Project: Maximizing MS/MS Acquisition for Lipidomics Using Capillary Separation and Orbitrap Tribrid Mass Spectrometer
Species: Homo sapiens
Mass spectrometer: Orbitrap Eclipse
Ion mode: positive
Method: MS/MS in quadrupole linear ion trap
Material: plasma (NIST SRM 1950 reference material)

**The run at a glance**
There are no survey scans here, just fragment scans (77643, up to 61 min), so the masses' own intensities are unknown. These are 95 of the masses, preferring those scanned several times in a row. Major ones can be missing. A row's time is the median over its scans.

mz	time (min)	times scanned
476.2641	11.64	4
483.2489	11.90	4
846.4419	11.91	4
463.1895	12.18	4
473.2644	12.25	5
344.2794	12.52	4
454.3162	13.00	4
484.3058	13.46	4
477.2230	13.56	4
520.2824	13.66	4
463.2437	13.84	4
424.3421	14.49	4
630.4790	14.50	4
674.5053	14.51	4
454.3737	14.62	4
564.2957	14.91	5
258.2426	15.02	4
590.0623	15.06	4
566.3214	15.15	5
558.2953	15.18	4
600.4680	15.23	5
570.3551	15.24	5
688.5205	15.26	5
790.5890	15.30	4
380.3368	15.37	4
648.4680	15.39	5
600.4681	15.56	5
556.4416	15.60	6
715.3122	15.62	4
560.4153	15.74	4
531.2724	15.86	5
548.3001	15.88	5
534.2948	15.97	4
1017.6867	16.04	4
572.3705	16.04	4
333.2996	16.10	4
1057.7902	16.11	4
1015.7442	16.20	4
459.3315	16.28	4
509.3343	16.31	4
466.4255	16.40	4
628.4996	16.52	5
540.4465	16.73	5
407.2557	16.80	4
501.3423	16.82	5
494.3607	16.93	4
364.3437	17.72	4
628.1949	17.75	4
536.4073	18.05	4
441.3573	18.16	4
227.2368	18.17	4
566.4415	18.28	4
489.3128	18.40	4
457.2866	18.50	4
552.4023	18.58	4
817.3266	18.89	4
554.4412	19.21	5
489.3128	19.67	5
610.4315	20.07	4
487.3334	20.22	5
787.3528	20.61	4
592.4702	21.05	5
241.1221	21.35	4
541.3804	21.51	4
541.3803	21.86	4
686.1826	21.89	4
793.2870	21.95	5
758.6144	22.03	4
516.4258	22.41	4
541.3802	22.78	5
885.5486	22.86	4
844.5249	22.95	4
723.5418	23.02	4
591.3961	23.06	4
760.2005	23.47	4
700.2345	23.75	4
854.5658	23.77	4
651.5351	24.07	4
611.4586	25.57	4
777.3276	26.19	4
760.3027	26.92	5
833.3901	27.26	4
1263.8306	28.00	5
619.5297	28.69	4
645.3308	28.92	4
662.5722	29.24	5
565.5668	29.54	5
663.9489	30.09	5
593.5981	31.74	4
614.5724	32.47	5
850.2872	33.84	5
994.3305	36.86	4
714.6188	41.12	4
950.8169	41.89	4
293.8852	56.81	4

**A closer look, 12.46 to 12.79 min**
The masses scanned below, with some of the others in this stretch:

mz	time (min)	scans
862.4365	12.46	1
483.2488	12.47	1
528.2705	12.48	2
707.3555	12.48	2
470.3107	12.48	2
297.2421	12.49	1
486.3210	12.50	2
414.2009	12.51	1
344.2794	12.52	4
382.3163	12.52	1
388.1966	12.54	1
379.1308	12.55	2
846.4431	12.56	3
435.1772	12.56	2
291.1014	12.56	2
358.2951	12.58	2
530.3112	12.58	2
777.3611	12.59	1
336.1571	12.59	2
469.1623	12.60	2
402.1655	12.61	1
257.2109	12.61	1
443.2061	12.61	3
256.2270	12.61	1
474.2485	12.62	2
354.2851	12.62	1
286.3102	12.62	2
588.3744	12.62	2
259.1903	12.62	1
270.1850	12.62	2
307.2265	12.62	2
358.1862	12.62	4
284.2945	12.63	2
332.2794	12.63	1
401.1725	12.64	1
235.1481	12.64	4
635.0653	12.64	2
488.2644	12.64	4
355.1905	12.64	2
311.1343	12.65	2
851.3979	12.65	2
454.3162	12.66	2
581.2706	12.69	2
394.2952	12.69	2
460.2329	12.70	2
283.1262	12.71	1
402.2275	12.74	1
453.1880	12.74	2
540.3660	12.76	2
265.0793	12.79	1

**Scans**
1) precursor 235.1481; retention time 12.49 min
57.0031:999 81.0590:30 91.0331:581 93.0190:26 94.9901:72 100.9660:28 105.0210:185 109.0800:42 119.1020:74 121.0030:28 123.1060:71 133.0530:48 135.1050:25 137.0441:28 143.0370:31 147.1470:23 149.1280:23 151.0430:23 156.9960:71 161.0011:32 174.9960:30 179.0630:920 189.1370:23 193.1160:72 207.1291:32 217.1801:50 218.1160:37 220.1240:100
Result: Best ion formula, uncertain: C18H19+. This scan alone may not settle the call. Much of the strong signal is not assigned to this ion.

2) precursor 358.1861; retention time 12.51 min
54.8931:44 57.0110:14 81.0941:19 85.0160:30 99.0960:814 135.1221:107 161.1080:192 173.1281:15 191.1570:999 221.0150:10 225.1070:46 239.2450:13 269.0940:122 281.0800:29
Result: The ion is C17H28NO7+. This scan alone may not settle the call. Much of the strong signal is not assigned to this ion.

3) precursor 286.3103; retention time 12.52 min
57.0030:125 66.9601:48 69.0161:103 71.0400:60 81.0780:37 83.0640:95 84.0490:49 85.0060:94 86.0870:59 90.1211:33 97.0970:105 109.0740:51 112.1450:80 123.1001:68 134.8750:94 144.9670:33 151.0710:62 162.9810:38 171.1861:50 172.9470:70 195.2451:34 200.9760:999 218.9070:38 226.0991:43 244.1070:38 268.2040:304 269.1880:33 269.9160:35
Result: Best ion formula, uncertain: C18H40NO+. Much of the strong signal is not assigned to this ion.

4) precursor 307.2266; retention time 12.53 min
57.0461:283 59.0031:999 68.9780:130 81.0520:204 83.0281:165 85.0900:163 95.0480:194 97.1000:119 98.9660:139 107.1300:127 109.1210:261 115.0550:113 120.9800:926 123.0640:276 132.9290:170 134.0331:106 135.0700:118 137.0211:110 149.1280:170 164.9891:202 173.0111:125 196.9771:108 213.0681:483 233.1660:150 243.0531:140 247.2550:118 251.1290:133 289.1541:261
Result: No formula scored well. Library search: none.

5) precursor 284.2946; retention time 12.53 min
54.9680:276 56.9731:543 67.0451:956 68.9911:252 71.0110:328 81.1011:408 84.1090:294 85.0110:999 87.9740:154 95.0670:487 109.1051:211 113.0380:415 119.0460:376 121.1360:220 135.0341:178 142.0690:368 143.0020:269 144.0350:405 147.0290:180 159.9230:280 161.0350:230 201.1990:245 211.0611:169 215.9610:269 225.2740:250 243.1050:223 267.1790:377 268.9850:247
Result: Best ion formula, uncertain: C18H38NO+. Much of the strong signal is not assigned to this ion.

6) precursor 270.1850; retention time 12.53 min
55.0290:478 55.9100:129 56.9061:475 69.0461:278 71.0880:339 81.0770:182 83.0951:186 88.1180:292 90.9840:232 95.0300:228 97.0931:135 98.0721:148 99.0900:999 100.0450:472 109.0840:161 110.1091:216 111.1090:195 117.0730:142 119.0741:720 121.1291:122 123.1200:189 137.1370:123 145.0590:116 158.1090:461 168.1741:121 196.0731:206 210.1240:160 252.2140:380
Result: No formula scored well. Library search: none.

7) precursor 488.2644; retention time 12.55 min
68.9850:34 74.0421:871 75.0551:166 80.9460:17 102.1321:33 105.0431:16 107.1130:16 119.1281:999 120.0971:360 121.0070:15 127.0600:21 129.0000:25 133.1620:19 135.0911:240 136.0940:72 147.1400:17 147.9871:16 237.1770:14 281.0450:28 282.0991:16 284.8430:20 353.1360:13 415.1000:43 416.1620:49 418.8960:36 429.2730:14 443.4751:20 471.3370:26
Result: No formula scored well. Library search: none.

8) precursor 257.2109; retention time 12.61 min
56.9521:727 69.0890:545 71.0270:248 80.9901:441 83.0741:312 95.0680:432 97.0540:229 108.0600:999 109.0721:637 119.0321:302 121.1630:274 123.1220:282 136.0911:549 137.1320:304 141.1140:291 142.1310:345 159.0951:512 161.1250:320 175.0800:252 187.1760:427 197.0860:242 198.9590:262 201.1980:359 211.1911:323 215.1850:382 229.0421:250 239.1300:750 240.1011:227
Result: No formula scored well. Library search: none.

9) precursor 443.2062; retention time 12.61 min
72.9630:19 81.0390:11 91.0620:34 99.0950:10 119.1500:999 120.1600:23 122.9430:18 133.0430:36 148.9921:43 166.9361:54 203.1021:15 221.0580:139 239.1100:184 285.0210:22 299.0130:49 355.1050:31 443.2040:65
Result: Best ion formula, uncertain: C25H31O7+. Another ion of the same compound would help confirm this. Much of the strong signal is not assigned to this ion.

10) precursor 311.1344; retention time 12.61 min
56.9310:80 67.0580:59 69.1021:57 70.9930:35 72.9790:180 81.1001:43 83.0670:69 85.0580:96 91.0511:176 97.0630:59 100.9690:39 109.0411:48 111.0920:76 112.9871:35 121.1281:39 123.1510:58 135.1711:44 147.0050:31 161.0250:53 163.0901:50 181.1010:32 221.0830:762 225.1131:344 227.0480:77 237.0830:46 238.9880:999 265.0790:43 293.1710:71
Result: Likely siloxane background ion. This scan alone may not settle the call.

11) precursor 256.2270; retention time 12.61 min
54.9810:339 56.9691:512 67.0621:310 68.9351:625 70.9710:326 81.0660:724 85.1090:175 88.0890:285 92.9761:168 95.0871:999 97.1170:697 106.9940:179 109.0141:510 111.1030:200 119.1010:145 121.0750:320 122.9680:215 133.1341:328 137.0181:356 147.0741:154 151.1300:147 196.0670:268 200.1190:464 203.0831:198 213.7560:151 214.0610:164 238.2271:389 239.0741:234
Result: Best ion formula, uncertain: C15H30NO2+.

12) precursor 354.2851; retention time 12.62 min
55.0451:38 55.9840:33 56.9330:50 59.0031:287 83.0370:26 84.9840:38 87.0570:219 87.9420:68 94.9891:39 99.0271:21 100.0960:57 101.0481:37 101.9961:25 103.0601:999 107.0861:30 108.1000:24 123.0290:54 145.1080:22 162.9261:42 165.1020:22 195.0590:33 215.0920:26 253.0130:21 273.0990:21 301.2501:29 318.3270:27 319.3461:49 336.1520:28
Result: The ion is C17H40NO6+. This scan alone may not settle the call.

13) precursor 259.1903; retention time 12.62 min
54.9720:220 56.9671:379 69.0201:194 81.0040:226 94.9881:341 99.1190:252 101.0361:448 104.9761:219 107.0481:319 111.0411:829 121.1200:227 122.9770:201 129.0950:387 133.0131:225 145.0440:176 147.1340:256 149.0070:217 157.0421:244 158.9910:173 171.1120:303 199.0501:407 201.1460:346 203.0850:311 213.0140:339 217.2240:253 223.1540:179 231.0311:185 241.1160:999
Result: Best ion formula, uncertain: C14H27O4+. Much of the strong signal is not assigned to this ion.

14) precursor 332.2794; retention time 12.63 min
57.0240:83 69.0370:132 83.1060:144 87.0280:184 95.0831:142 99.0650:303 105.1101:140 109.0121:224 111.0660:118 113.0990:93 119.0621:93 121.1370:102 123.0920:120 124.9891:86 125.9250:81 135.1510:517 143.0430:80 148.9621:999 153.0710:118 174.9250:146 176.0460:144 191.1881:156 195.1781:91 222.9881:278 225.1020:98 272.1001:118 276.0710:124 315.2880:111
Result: Best ion formula, uncertain: C18H38NO4+. Much of the strong signal is not assigned to this ion.

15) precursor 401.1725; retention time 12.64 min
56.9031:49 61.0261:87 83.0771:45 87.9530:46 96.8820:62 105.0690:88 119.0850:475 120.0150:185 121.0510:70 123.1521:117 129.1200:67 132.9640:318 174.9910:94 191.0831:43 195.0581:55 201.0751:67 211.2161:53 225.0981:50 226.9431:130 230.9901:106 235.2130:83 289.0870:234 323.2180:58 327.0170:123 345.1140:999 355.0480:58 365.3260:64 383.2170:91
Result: No formula scored well. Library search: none.

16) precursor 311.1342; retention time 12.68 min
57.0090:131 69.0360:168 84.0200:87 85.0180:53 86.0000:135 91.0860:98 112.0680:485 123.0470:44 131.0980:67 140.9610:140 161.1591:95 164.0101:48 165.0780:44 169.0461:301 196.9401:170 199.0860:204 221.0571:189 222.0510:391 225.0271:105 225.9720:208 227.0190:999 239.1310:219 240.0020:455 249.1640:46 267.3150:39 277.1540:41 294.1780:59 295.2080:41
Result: Likely siloxane background ion. This scan alone may not settle the call.

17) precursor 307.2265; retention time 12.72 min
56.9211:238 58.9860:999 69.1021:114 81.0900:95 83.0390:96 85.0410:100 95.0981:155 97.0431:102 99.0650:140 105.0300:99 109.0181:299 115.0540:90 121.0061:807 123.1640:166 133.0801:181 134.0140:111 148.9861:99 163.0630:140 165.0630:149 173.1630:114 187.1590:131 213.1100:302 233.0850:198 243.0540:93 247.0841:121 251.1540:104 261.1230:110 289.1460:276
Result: No formula scored well. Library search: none.

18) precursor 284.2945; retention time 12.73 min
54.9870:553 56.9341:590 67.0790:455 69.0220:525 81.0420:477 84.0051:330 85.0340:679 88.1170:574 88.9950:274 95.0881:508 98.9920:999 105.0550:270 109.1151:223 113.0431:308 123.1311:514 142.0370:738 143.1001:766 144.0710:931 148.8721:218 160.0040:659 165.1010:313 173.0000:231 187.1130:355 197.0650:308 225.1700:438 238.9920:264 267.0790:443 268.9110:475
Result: Best ion formula, uncertain: C18H38NO+. Much of the strong signal is not assigned to this ion.

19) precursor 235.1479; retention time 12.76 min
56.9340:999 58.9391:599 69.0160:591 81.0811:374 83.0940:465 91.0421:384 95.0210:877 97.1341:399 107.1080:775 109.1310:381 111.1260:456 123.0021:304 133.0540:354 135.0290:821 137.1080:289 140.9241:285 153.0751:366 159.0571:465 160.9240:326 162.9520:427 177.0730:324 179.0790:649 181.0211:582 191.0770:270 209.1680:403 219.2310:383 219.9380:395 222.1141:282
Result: Best ion formula, uncertain: C18H19+. This scan alone may not settle the call. Much of the strong signal is not assigned to this ion.

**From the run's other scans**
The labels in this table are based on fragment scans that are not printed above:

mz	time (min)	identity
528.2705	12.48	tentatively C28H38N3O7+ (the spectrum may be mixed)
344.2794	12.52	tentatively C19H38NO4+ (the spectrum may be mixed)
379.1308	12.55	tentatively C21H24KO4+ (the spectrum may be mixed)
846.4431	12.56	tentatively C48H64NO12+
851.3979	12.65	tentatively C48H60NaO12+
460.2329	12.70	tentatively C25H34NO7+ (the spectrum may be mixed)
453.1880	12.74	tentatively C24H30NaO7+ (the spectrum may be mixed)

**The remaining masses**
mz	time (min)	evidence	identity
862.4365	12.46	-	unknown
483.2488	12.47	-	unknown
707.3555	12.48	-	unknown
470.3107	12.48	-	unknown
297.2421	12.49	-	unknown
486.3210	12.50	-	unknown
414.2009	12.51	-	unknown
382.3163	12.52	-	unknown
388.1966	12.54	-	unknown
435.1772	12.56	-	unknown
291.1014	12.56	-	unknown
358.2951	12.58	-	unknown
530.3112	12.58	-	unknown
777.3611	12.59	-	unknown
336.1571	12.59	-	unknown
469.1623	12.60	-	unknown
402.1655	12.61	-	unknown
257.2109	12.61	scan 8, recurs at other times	unknown (perhaps background, or a peak's tail)
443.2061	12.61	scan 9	tentatively C25H31O7+ (the spectrum may be mixed)
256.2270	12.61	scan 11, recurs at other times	tentatively C15H30NO2+ (perhaps background, or a peak's tail)
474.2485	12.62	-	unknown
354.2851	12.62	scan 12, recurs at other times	probably C17H40NO6+ (perhaps background, or a peak's tail)
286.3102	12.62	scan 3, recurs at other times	tentatively C18H40NO+ (the spectrum may be mixed) (perhaps background, or a peak's tail)
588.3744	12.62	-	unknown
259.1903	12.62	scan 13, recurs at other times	tentatively C14H27O4+ (the spectrum may be mixed) (perhaps background, or a peak's tail)
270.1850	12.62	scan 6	unknown
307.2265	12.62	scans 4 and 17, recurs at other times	unknown (perhaps background, or a peak's tail)
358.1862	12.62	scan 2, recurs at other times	probably C17H28NO7+ (the spectrum may be mixed) (perhaps background, or a peak's tail)
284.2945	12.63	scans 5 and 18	tentatively C18H38NO+ (the spectrum may be mixed)
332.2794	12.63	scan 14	tentatively C18H38NO4+ (the spectrum may be mixed)
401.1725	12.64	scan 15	unknown
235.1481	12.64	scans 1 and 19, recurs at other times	tentatively C18H19+ (the spectrum may be mixed) (perhaps background, or a peak's tail)
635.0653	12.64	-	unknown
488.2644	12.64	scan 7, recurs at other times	unknown (perhaps background, or a peak's tail)
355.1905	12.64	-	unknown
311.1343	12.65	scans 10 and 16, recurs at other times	probably a siloxane background ion (perhaps background, or a peak's tail)
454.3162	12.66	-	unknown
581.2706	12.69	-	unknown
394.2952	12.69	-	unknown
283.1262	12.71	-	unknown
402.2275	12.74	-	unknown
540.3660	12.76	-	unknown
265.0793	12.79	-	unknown